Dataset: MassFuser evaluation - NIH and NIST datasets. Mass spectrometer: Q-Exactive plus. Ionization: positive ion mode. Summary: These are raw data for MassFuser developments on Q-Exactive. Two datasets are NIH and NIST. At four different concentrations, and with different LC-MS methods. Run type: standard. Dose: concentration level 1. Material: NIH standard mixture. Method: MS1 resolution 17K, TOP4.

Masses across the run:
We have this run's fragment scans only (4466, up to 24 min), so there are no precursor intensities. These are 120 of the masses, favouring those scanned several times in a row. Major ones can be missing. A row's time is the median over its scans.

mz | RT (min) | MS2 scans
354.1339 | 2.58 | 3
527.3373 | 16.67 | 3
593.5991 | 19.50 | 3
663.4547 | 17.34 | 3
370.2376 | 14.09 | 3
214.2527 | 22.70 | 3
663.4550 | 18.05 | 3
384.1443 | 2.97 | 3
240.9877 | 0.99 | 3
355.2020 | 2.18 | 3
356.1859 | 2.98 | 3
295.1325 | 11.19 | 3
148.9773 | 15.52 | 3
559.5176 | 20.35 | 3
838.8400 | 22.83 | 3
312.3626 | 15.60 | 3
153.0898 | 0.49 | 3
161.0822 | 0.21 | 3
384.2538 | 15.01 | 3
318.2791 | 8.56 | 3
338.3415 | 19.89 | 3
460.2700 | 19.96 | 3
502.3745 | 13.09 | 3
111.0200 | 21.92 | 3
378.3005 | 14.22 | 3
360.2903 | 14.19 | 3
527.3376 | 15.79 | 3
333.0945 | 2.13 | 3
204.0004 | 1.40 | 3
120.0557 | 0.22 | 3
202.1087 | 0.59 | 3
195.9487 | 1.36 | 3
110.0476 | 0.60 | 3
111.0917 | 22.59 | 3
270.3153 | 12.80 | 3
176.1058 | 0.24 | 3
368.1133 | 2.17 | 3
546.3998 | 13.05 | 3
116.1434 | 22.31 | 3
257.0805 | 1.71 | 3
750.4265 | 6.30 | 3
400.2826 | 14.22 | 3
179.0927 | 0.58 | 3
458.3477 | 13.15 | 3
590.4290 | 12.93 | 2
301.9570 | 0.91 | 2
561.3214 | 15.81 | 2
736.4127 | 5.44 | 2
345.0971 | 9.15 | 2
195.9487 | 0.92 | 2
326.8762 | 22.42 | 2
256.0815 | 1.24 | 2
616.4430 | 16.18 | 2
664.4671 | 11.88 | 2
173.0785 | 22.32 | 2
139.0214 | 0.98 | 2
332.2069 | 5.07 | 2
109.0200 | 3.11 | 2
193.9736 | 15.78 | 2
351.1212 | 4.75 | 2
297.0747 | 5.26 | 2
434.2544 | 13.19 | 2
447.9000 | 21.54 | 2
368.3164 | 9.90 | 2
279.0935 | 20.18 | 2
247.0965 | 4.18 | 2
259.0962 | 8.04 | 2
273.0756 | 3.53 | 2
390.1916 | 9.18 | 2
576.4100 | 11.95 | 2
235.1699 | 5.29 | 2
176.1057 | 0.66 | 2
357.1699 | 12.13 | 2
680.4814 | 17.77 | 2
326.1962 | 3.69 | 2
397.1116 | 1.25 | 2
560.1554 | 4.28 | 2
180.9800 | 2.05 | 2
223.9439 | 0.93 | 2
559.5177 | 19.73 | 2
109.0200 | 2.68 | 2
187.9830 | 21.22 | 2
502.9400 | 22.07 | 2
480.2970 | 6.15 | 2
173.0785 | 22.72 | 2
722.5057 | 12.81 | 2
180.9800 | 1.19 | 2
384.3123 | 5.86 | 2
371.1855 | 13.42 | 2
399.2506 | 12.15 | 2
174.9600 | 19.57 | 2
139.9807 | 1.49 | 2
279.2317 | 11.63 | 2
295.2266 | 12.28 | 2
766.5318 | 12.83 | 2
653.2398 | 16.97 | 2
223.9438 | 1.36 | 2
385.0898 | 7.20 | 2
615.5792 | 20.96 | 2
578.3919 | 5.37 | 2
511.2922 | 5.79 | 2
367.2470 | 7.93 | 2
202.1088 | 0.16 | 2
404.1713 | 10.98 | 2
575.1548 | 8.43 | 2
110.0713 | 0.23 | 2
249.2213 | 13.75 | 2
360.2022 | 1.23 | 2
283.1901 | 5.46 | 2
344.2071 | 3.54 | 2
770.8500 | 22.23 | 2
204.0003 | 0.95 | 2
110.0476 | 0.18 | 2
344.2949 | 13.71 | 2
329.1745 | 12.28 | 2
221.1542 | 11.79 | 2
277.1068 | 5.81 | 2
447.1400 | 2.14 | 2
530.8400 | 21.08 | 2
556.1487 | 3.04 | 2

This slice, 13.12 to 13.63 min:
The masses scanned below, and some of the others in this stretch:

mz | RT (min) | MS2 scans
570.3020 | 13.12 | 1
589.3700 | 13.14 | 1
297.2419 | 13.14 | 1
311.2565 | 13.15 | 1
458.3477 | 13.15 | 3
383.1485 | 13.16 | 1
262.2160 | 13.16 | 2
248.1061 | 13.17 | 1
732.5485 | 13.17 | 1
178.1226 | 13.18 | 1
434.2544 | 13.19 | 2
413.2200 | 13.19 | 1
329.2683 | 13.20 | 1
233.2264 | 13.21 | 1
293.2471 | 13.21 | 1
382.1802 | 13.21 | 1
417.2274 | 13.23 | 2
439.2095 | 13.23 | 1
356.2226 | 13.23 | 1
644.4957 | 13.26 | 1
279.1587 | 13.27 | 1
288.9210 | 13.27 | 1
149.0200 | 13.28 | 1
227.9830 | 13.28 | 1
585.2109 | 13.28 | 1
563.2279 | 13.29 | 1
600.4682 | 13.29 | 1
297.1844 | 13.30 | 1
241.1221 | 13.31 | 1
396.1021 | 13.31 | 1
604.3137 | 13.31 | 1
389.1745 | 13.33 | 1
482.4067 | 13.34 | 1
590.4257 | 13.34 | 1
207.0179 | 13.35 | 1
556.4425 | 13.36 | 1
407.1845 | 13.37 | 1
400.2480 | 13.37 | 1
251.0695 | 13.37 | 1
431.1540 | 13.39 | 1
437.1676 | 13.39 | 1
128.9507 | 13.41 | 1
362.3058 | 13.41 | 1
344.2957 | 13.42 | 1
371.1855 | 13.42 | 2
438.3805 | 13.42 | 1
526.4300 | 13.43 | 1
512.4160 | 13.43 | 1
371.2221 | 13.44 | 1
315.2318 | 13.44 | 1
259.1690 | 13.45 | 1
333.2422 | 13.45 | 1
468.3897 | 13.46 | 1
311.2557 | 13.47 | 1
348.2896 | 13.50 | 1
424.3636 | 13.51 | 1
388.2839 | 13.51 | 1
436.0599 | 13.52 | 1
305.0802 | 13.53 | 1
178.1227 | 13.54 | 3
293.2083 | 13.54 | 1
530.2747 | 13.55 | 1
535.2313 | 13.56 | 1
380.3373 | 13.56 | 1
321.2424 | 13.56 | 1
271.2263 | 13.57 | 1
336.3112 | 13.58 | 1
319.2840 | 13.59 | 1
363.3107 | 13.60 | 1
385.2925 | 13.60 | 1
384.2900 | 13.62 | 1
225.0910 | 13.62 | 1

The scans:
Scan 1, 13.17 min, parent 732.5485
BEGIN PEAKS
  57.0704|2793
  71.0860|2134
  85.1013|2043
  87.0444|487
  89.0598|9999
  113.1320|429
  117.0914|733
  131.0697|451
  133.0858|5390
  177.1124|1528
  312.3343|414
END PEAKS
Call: [M+NH4]+ of C36H74O13; a weak lead is CCCCCCCCCCCCOCCOCCOCCOCCOCCOCCOCCOCCOCCOCCOCCOCCO or something close to it. (p = 0.55). Class: Organooxygen compounds.
Annotated peaks:
57.0704 C4H9+
71.0860 C5H11+
85.1013 C6H13+
87.0444 C4H7O2+
89.0598 C4H9O2+
113.1320 C8H17+
117.0914 C6H13O2+
131.0697 C6H11O3+
133.0858 C6H13O3+
177.1124 C8H17O4+

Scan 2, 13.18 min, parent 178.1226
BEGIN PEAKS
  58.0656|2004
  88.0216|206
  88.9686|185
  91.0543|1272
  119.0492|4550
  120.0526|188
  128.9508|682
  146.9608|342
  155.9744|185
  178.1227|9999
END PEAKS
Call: The ion is C11H16NO+. (p = 1.00).
Structure candidates for C11H16NO [M]+, most likely first:
0.34 (3-formylphenyl)methyl-trimethylazanium, C[N+](C)(C)Cc1cccc(C=O)c1
0.27 (2-formylphenyl)methyl-trimethylazanium, C[N+](C)(C)Cc1ccccc1C=O
0.16 trimethyl(phenacyl)azanium, C[N+](C)(C)CC(=O)c1ccccc1
0.04 (4-formylphenyl)methyl-trimethylazanium, C[N+](C)(C)Cc1ccc(C=O)cc1
0.19 none of these
Annotated peaks:
58.0656 C3H8N+
91.0543 C7H7+ (loss of C4H9NO)
119.0492 C8H7O+ (loss of C3H9N)
178.1227 C11H16NO+ precursor

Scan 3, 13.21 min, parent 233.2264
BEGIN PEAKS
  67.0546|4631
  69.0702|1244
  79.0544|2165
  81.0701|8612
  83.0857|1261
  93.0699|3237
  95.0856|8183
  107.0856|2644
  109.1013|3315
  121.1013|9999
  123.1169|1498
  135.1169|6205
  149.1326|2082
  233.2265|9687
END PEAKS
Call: The ion is C17H29+. (p = 1.00).
Annotated peaks:
67.0546 C5H7+
69.0702 C5H9+
79.0544 C6H7+
81.0701 C6H9+
83.0857 C6H11+
93.0699 C7H9+
95.0856 C7H11+
107.0856 C8H11+
109.1013 C8H13+
121.1013 C9H13+
123.1169 C9H15+
135.1169 C10H15+ (loss of C7H14)
149.1326 C11H17+ (loss of C6H12)
233.2265 C17H29+ precursor

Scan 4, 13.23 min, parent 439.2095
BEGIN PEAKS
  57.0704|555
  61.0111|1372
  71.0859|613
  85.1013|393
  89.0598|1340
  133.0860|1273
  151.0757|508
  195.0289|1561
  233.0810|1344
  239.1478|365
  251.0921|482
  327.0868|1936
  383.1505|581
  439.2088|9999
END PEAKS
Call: Best ion formula, uncertain: C24H32NaO6+. (p = 0.62).
Annotated peaks:
57.0704 C4H9+
71.0859 C5H11+
85.1013 C6H13+
151.0757 C9H11O2+
195.0289 C9H7O5+
233.0810 C13H13O4+
251.0921 C13H15O5+
439.2088 C24H32NaO6+ precursor

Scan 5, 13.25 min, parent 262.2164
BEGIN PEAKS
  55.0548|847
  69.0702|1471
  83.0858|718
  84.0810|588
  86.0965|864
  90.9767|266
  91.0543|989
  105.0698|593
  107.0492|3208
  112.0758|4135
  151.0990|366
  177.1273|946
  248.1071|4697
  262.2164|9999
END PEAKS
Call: The ion is C17H28NO+. (p = 0.98). Class: Piperidines.
Annotated peaks:
55.0548 C4H7+
69.0702 C5H9+
83.0858 C6H11+
84.0810 C5H10N+
86.0965 C5H12N+
91.0543 C7H7+
105.0698 C8H9+
107.0492 C7H7O+
112.0758 C6H10NO+
177.1273 C12H17O+ (loss of C5H11N)
262.2164 C17H28NO+ precursor

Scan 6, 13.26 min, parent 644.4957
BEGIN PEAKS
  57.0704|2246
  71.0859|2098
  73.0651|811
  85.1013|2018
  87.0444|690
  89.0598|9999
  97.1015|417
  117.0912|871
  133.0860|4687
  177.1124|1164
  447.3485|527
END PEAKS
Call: [M+NH4]+ of C32H66O11; a weak lead is CCCCCCCCCCCCOCCOCCOCCOCCOCCOCCOCCOCCOCCOCCO or something close to it. (p = 0.54). Class: Organooxygen compounds.
Annotated peaks:
57.0704 C4H9+
71.0859 C5H11+
73.0651 C4H9O+
85.1013 C6H13+
87.0444 C4H7O2+
89.0598 C4H9O2+
97.1015 C7H13+
117.0912 C6H13O2+
133.0860 C6H13O3+
177.1124 C8H17O4+

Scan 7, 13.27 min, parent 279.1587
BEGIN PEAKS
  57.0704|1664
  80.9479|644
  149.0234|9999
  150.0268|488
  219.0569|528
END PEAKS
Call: Candidate ion formulas, none certain: C16H23O4+ 0.56. Top candidate: [M+H]+ of C16H22O4. Assuming C16H23O4+: fragments: 149.0234 C8H5O3+, 57.0704 C4H9+. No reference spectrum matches.

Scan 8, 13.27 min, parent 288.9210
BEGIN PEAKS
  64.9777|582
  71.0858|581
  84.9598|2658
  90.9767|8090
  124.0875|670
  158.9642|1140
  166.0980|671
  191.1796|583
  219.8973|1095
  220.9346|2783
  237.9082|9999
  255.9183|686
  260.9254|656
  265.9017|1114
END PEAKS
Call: Reads as inorganic or metal-containing ion. (p = 0.80)

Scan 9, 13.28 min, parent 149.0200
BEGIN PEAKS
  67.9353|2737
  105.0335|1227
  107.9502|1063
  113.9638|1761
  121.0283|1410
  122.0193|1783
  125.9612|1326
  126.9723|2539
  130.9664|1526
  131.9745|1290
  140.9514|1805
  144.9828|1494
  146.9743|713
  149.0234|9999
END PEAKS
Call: Reads as inorganic or metal-containing ion. (p = 0.80)

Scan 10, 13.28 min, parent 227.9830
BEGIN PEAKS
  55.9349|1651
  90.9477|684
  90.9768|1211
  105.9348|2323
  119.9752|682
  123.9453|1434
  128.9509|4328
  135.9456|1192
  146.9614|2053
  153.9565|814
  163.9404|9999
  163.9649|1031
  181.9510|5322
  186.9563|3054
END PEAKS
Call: Reads as inorganic or metal-containing ion. (p = 0.80)

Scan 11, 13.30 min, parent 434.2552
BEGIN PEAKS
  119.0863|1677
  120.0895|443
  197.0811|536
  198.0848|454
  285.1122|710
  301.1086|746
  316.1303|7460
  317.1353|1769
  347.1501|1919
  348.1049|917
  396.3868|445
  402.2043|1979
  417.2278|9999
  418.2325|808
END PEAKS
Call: Formula C24H32O6, ion [M+NH4]+. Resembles schisandrin A (COc1cc2c(c(OC)c1OC)-c1c(cc(OC)c(OC)c1OC)CC(C)C(C)C2) but not peak for peak; possibly an isomer. Belongs to Phenylpropanoids and polyketides / Tannins.
Annotated peaks:
316.1303 C18H20O5+•
347.1501 C19H23O6+ (loss of C5H13N)
402.2043 C23H30O6+•
417.2278 C24H33O6+ (loss of NH3)

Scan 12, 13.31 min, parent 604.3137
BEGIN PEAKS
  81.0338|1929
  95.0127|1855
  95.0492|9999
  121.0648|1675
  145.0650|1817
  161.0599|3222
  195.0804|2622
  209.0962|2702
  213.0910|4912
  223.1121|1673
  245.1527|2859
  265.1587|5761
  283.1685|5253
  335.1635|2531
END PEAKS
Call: Low-mass fragments fit 121.0648 C8H9O+, 95.0492 C6H7O+, 95.0127 C5H3O2+, 81.0338 C5H5O+. Candidate ion formulas, none certain: C32H46NO10+ 0.16. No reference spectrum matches.

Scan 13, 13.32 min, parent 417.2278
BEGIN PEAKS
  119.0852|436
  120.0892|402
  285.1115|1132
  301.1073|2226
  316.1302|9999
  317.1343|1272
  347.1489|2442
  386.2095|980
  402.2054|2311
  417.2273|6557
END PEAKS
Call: [M+H]+, C24H32O6, COc1cc2c(c(OC)c1OC)-c1c(cc(OC)c(OC)c1OC)CC(C)C(C)C2, schisandrin A [level 2]. (Phenylpropanoids and polyketides > Tannins).
Annotated peaks:
285.1115 C17H17O4+
301.1073 C17H17O5+
316.1302 C18H20O5+•
347.1489 C19H23O6+ (loss of C5H10)
402.2054 C23H30O6+•
417.2273 C24H33O6+ precursor

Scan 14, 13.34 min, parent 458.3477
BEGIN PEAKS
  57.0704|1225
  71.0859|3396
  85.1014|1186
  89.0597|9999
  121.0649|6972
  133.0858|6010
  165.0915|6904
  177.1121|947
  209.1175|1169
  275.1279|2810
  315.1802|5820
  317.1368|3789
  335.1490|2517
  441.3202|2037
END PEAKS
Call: The ion is C25H48NO6+. (p = 1.00). Class: Benzene and substituted derivatives.
Annotated peaks:
57.0704 C4H9+
71.0859 C5H11+
85.1014 C6H13+
121.0649 C8H9O+
165.0915 C10H13O2+
209.1175 C12H17O3+
315.1802 C16H27O6+
441.3202 C25H45O6+ (loss of NH3)

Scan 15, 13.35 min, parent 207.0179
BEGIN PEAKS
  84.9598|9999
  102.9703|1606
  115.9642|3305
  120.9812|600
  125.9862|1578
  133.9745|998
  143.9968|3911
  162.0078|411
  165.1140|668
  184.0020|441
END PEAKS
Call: Reads as inorganic or metal-containing ion. (p = 0.80)

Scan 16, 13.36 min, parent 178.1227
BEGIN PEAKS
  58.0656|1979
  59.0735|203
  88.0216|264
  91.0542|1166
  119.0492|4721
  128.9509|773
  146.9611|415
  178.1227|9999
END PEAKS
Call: The ion is C11H16NO+. (p = 1.00).
Structure candidates for C11H16NO [M]+, most likely first:
0.34 (3-formylphenyl)methyl-trimethylazanium, C[N+](C)(C)Cc1cccc(C=O)c1
0.27 (2-formylphenyl)methyl-trimethylazanium, C[N+](C)(C)Cc1ccccc1C=O
0.16 trimethyl(phenacyl)azanium, C[N+](C)(C)CC(=O)c1ccccc1
0.04 (4-formylphenyl)methyl-trimethylazanium, C[N+](C)(C)Cc1ccc(C=O)cc1
0.19 none of these
Annotated peaks:
58.0656 C3H8N+
91.0542 C7H7+ (loss of C4H9NO)
119.0492 C8H7O+ (loss of C3H9N)
178.1227 C11H16NO+ precursor

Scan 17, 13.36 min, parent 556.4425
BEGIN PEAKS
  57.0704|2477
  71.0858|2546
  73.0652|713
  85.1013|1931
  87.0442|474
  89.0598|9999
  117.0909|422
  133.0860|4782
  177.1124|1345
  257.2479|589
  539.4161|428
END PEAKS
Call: Likely Octaethylene glycol monododecyl ether, CCCCCCCCCCCCOCCOCCOCCOCCOCCOCCOCCOCCO or a close isomer (C28H58O9, [M+NH4]+). (p = 0.74). Class: Organooxygen compounds.
Annotated peaks:
57.0704 C4H9+
71.0858 C5H11+
73.0652 C4H9O+
85.1013 C6H13+
87.0442 C4H7O2+
89.0598 C4H9O2+
117.0909 C6H13O2+
133.0860 C6H13O3+
177.1124 C8H17O4+
257.2479 C16H33O2+
539.4161 C28H59O9+ (loss of NH3)

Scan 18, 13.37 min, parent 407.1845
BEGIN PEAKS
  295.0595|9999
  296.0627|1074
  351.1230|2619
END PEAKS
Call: Ion C25H27O5+, likely [M+H]+ of C25H26O5; structure open. (p = 1.00). Class: Isoflavonoids.
Annotated peaks:
295.0595 C17H11O5+
351.1230 C21H19O5+ (loss of C4H8)

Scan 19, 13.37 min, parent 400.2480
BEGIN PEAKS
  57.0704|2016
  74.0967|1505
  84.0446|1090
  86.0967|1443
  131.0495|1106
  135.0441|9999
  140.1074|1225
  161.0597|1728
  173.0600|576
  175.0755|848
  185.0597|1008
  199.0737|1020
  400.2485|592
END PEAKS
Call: Ion C24H34NO4+, likely [M+H]+ of C24H33NO4; structure open. (p = 0.92). Class: Benzodioxoles.
Structure candidates for C24H33NO4 [M+H]+, most likely first:
0.18 CC(C)CNC(=O)C=CC1OC1CCCCCCC=Cc1ccc2c(c1)OCO2 (in silico)
0.03 CC(C)CNC(=O)C=CCC(=O)CCCCCCC=Cc1ccc2c(c1)OCO2 (in silico)
0.79 none of these
Annotated peaks:
57.0704 C4H9+
74.0967 C4H12N+
84.0446 C4H6NO+
86.0967 C5H12N+
131.0495 C9H7O+
135.0441 C8H7O2+
140.1074 C8H14NO+
161.0597 C10H9O2+
173.0600 C11H9O2+
175.0755 C11H11O2+
185.0597 C12H9O2+
400.2485 C24H34NO4+ precursor

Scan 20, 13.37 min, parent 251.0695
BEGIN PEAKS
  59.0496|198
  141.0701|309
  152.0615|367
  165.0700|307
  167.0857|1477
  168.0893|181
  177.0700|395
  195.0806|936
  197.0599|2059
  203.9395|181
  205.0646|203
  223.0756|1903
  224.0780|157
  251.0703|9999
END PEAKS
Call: The ion is C16H11O3+. (p = 1.00).
Annotated peaks:
152.0615 C12H8+•
165.0700 C13H9+ (loss of C3H2O3)
167.0857 C13H11+ (loss of C3O3)
177.0700 C14H9+ (loss of C2H2O3)
195.0806 C14H11O+ (loss of C2O2)
197.0599 C13H9O2+ (loss of C3H2O)
205.0646 C15H9O+ (loss of CH2O2)
223.0756 C15H11O2+ (loss of CO)
251.0703 C16H11O3+ precursor

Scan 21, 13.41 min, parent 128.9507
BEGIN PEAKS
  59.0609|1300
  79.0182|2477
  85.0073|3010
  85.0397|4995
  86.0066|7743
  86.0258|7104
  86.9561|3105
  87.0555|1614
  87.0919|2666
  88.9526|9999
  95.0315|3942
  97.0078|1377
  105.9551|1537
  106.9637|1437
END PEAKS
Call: No formula scored well. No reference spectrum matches.

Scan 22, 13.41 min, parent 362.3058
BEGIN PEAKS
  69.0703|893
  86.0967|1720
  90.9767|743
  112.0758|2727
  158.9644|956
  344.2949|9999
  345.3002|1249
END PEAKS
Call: The ion is C23H40NO2+. (p = 1.00).
Annotated peaks:
69.0703 C5H9+
86.0967 C5H12N+
112.0758 C6H10NO+
344.2949 C23H38NO+ (loss of H2O)

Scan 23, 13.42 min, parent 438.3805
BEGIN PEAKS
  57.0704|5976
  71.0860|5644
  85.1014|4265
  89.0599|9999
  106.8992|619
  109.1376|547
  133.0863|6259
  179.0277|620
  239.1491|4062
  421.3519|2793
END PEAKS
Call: Ion C23H52NO6+, likely [M+NH4]+ of C23H48O6; structure open. (p = 0.97). Class: Organooxygen compounds.
Annotated peaks:
57.0704 C4H9+
71.0860 C5H11+
85.1014 C6H13+
239.1491 C10H23O6+
421.3519 C23H49O6+ (loss of NH3)

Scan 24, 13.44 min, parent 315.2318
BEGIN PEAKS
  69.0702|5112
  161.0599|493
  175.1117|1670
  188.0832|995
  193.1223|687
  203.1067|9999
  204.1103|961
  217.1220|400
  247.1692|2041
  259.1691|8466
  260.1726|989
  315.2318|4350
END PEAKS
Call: The ion is C21H31O2+. (p = 0.99).
Annotated peaks:
69.0702 C5H9+
161.0599 C10H9O2+
175.1117 C12H15O+
193.1223 C12H17O2+
203.1067 C13H15O2+
217.1220 C14H17O2+ (loss of C7H14)
247.1692 C16H23O2+ (loss of C5H8)
259.1691 C17H23O2+ (loss of C4H8)
315.2318 C21H31O2+ precursor

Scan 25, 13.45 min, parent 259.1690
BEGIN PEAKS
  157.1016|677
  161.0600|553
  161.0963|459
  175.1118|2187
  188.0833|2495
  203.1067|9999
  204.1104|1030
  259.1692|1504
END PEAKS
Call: The ion is C17H23O2+. (p = 0.99).
Annotated peaks:
157.1016 C12H13+
161.0600 C10H9O2+ (loss of C7H14)
161.0963 C11H13O+ (loss of C6H10O)
175.1118 C12H15O+ (loss of C5H8O)
188.0833 C12H12O2+•
203.1067 C13H15O2+ (loss of C4H8)
259.1692 C17H23O2+ precursor

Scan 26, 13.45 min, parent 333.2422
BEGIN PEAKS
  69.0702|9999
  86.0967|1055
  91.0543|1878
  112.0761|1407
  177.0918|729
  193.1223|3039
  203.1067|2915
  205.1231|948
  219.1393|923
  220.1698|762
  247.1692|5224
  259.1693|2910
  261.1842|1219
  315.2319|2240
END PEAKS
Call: The ion is best explained as C21H33O3+.
Annotated peaks:
69.0702 C5H9+
91.0543 C7H7+
177.0918 C11H13O2+
193.1223 C12H17O2+
203.1067 C13H15O2+
205.1231 C13H17O2+
247.1692 C16H23O2+ (loss of C5H10O)
259.1693 C17H23O2+ (loss of C4H10O)
261.1842 C17H25O2+ (loss of C4H8O)
315.2319 C21H31O2+ (loss of H2O)

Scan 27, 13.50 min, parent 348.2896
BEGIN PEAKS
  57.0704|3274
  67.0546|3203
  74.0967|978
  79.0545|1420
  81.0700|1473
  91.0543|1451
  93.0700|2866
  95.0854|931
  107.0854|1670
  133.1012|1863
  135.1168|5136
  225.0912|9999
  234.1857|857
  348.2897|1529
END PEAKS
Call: Best ion formula, uncertain: C22H38NO2+. (p = 0.83).
Annotated peaks:
57.0704 C4H9+
67.0546 C5H7+
74.0967 C4H12N+
79.0545 C6H7+
81.0700 C6H9+
91.0543 C7H7+
93.0700 C7H9+
95.0854 C7H11+
107.0854 C8H11+
133.1012 C10H13+
135.1168 C10H15+
234.1857 C15H24NO+
348.2897 C22H38NO2+ precursor

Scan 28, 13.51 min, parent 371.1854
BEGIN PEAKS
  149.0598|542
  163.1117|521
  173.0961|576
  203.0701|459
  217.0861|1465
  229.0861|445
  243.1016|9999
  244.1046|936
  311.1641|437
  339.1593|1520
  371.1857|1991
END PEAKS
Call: Ion C22H27O5+, likely [M+H]+ of C22H26O5; structure open. (p = 0.82).
Annotated peaks:
149.0598 C9H9O2+
163.1117 C11H15O+
173.0961 C12H13O+
203.0701 C12H11O3+
217.0861 C13H13O3+
229.0861 C14H13O3+
243.1016 C15H15O3+
311.1641 C20H23O3+ (loss of C2H4O2)
339.1593 C21H23O4+ (loss of CH4O)
371.1857 C22H27O5+ precursor

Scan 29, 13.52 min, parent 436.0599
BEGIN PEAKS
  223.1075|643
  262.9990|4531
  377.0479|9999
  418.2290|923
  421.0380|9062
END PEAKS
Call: No formula scored well. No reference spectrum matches.

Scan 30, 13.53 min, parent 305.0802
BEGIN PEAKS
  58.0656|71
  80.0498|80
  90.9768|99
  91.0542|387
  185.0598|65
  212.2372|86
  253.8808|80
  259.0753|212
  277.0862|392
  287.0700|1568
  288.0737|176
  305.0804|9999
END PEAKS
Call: Ion C19H13O4+, likely [M+H]+ of C19H12O4; structure open. (p = 0.83).
Annotated peaks:
91.0542 C7H7+
185.0598 C12H9O2+
259.0753 C18H11O2+ (loss of CH2O2)
277.0862 C18H13O3+ (loss of CO)
287.0700 C19H11O3+ (loss of H2O)
305.0804 C19H13O4+ precursor

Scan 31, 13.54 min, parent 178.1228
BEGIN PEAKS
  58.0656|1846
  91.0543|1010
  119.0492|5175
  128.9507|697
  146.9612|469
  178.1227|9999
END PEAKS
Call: The ion is C11H16NO+. (p = 1.00).
Structure candidates for C11H16NO [M]+, most likely first:
0.34 (3-formylphenyl)methyl-trimethylazanium, C[N+](C)(C)Cc1cccc(C=O)c1
0.27 (2-formylphenyl)methyl-trimethylazanium, C[N+](C)(C)Cc1ccccc1C=O
0.16 trimethyl(phenacyl)azanium, C[N+](C)(C)CC(=O)c1ccccc1
0.04 (4-formylphenyl)methyl-trimethylazanium, C[N+](C)(C)Cc1ccc(C=O)cc1
0.19 none of these
Annotated peaks:
58.0656 C3H8N+
91.0543 C7H7+ (loss of C4H9NO)
119.0492 C8H7O+ (loss of C3H9N)
178.1227 C11H16NO+ precursor

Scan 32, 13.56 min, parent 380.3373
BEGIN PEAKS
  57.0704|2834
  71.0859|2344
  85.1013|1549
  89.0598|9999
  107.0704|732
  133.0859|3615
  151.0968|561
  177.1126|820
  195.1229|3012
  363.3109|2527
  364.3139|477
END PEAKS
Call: Likely 3,6,9,12-Tetraoxatetracosan-1-ol, CCCCCCCCCCCCOCCOCCOCCOCCO or a close isomer (C20H42O5, [M+NH4]+). (p = 0.80). Class: Organooxygen compounds.
Annotated peaks:
57.0704 C4H9+
71.0859 C5H11+
85.1013 C6H13+
107.0704 C4H11O3+
151.0968 C6H15O4+
195.1229 C8H19O5+
363.3109 C20H43O5+ (loss of NH3)

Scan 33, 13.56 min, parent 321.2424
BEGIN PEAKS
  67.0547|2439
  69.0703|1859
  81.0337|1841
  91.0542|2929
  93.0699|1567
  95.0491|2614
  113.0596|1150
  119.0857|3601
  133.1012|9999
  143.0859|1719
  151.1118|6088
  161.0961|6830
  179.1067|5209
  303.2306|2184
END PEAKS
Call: The ion is C20H33O3+. (p = 0.99).
Annotated peaks:
67.0547 C5H7+
69.0703 C5H9+
81.0337 C5H5O+
91.0542 C7H7+
93.0699 C7H9+
95.0491 C6H7O+
113.0596 C6H9O2+
119.0857 C9H11+
133.1012 C10H13+
143.0859 C11H11+
151.1118 C10H15O+
161.0961 C11H13O+
179.1067 C11H15O2+

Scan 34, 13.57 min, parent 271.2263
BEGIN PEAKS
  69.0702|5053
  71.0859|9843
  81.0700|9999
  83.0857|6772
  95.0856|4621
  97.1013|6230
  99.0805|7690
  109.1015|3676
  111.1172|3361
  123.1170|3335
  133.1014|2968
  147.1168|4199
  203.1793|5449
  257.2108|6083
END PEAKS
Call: The ion is C16H31O3+. (p = 0.99).
Structure candidates for C16H30O3 [M+H]+, most likely first:
0.23 9-Oxohexadecanoic acid, CCCCCCCC(=O)CCCCCCCC(=O)O
0.05 10-keto palmitic acid, CCCCCCC(=O)CCCCCCCCC(=O)O
0.72 none of these
Annotated peaks:
69.0702 C5H9+
71.0859 C5H11+
81.0700 C6H9+
83.0857 C6H11+
95.0856 C7H11+
97.1013 C7H13+
99.0805 C6H11O+
109.1015 C8H13+
111.1172 C8H15+
123.1170 C9H15+
133.1014 C10H13+
147.1168 C11H15+
203.1793 C15H23+
257.2108 C15H29O3+ (loss of CH2)

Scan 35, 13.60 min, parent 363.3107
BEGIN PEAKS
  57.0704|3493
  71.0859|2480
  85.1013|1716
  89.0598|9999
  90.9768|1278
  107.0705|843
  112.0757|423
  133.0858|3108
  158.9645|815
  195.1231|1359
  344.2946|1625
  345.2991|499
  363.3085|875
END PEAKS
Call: Elutes with scan 32, and together they fit one molecule, C20H42O5, as [M+NH4]+ there and [M+H]+ here. [M+H]+ of C20H42O5. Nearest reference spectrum 3,6,9,12-Tetraoxatetracosan-1-ol, CCCCCCCCCCCCOCCOCCOCCOCCO; the fit is partial, so an isomer is as likely. Branching and double-bond position are not determined by this spectrum.
Annotated peaks:
57.0704 C4H9+
71.0859 C5H11+
85.1013 C6H13+
107.0705 C4H11O3+
195.1231 C8H19O5+
363.3085 C20H43O5+ precursor

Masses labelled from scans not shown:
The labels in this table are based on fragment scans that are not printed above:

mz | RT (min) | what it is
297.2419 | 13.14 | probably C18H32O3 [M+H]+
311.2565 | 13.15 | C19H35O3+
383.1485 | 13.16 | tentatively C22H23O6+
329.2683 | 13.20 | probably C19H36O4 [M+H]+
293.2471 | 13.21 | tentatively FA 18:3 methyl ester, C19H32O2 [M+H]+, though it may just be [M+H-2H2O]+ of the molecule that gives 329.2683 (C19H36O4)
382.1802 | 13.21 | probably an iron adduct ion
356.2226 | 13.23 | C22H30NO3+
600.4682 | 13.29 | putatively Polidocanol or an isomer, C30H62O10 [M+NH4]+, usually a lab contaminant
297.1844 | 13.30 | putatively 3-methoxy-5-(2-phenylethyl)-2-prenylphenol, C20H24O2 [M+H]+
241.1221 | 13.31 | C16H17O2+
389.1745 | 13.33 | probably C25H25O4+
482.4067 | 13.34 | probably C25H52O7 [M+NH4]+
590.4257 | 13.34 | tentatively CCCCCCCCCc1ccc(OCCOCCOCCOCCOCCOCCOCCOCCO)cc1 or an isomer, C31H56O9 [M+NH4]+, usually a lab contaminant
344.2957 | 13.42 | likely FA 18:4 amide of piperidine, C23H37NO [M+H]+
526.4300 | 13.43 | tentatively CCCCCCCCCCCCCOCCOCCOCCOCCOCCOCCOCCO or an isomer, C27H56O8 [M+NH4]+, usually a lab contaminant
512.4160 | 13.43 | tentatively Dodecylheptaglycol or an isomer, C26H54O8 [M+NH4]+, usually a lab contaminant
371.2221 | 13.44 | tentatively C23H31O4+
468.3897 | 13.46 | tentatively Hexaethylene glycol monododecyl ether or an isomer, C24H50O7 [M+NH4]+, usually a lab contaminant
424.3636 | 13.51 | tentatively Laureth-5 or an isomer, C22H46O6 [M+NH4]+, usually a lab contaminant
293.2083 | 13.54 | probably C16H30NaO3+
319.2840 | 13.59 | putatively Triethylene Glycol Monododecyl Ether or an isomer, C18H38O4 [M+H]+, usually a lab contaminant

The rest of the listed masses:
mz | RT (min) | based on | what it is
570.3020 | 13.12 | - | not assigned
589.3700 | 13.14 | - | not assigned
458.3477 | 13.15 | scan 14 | C25H48NO6+, in a PEG-type series, so probably a contaminant
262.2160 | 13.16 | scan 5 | C17H28NO+
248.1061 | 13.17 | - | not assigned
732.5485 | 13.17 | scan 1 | tentatively CCCCCCCCCCCCOCCOCCOCCOCCOCCOCCOCCOCCOCCOCCOCCOCCO or an isomer, C36H74O13 [M+NH4]+, usually a lab contaminant
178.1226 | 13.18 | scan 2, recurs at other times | C11H16NO+ (perhaps background, or a peak's tail)
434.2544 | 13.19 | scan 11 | tentatively schisandrin A or an isomer, C24H32O6 [M+NH4]+
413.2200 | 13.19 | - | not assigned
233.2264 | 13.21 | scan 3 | C17H29+
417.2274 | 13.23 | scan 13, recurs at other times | putatively schisandrin A, C24H32O6 [M+H]+ (perhaps background, or a peak's tail)
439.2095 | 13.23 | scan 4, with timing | probably [M+Na]+ of the molecule that gives 434.2544 (tentatively schisandrin A or an isomer)
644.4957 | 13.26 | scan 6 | tentatively CCCCCCCCCCCCOCCOCCOCCOCCOCCOCCOCCOCCOCCOCCO or an isomer, C32H66O11 [M+NH4]+, usually a lab contaminant
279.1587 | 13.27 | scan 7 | not assigned
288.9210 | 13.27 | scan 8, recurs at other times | probably an inorganic or metal-containing ion (perhaps background, or a peak's tail)
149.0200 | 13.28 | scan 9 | probably an inorganic or metal-containing ion
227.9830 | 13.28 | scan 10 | probably an inorganic or metal-containing ion
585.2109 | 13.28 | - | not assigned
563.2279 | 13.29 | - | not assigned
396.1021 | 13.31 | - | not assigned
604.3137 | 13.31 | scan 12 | not assigned
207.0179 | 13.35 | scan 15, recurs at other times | probably an inorganic or metal-containing ion (perhaps background, or a peak's tail)
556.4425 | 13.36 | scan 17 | likely Octaethylene glycol monododecyl ether or an isomer, C28H58O9 [M+NH4]+, usually a lab contaminant
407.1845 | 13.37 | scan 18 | probably C25H26O5 [M+H]+
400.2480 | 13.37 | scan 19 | probably C24H33NO4 [M+H]+
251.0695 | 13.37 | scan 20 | C16H11O3+
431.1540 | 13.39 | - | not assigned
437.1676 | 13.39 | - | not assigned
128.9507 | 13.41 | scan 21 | not assigned
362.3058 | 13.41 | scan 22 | C23H40NO2+
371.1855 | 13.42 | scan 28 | probably C22H26O5 [M+H]+
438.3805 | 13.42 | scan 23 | probably C23H48O6 [M+NH4]+
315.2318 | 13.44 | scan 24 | C21H31O2+
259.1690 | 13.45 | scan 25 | C17H23O2+
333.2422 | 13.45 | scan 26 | C21H33O3+
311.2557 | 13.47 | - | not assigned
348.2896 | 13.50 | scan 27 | tentatively C22H38NO2+
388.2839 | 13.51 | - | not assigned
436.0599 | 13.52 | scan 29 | not assigned
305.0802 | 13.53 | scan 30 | probably C19H12O4 [M+H]+
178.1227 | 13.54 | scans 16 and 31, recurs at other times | C11H16NO+ (perhaps background, or a peak's tail)
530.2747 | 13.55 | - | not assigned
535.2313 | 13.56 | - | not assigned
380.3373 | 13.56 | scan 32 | likely 3,6,9,12-Tetraoxatetracosan-1-ol or an isomer, C20H42O5 [M+NH4]+, usually a lab contaminant
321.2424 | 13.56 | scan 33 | C20H33O3+
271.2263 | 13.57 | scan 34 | C16H31O3+
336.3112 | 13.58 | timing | probably [M+NH4]+ of the molecule that gives 319.2840 (putatively Triethylene Glycol Monododecyl Ether or an isomer), usually a lab contaminant
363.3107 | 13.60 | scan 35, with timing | probably [M+H]+ of the molecule that gives 380.3373 (likely 3,6,9,12-Tetraoxatetracosan-1-ol or an isomer), usually a lab contaminant
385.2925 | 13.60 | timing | probably [M+Na]+ of the molecule that gives 380.3373 (likely 3,6,9,12-Tetraoxatetracosan-1-ol or an isomer), usually a lab contaminant
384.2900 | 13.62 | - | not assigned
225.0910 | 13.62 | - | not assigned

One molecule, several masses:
- At 13.19 min, 2 masses probably come from one molecule, tentatively schisandrin A or an isomer (C24H32O6): 434.2544 [M+NH4]+ and 439.2095 [M+Na]+.
- At 13.56 min, 3 masses probably come from one molecule, likely 3,6,9,12-Tetraoxatetracosan-1-ol or an isomer (C20H42O5), usually a lab contaminant: 380.3373 [M+NH4]+, 363.3107 [M+H]+ and 385.2925 [M+Na]+.
- At 13.59 min, 2 masses probably come from one molecule, putatively Triethylene Glycol Monododecyl Ether or an isomer (C18H38O4), usually a lab contaminant: 319.2840 [M+H]+ and 336.3112 [M+NH4]+.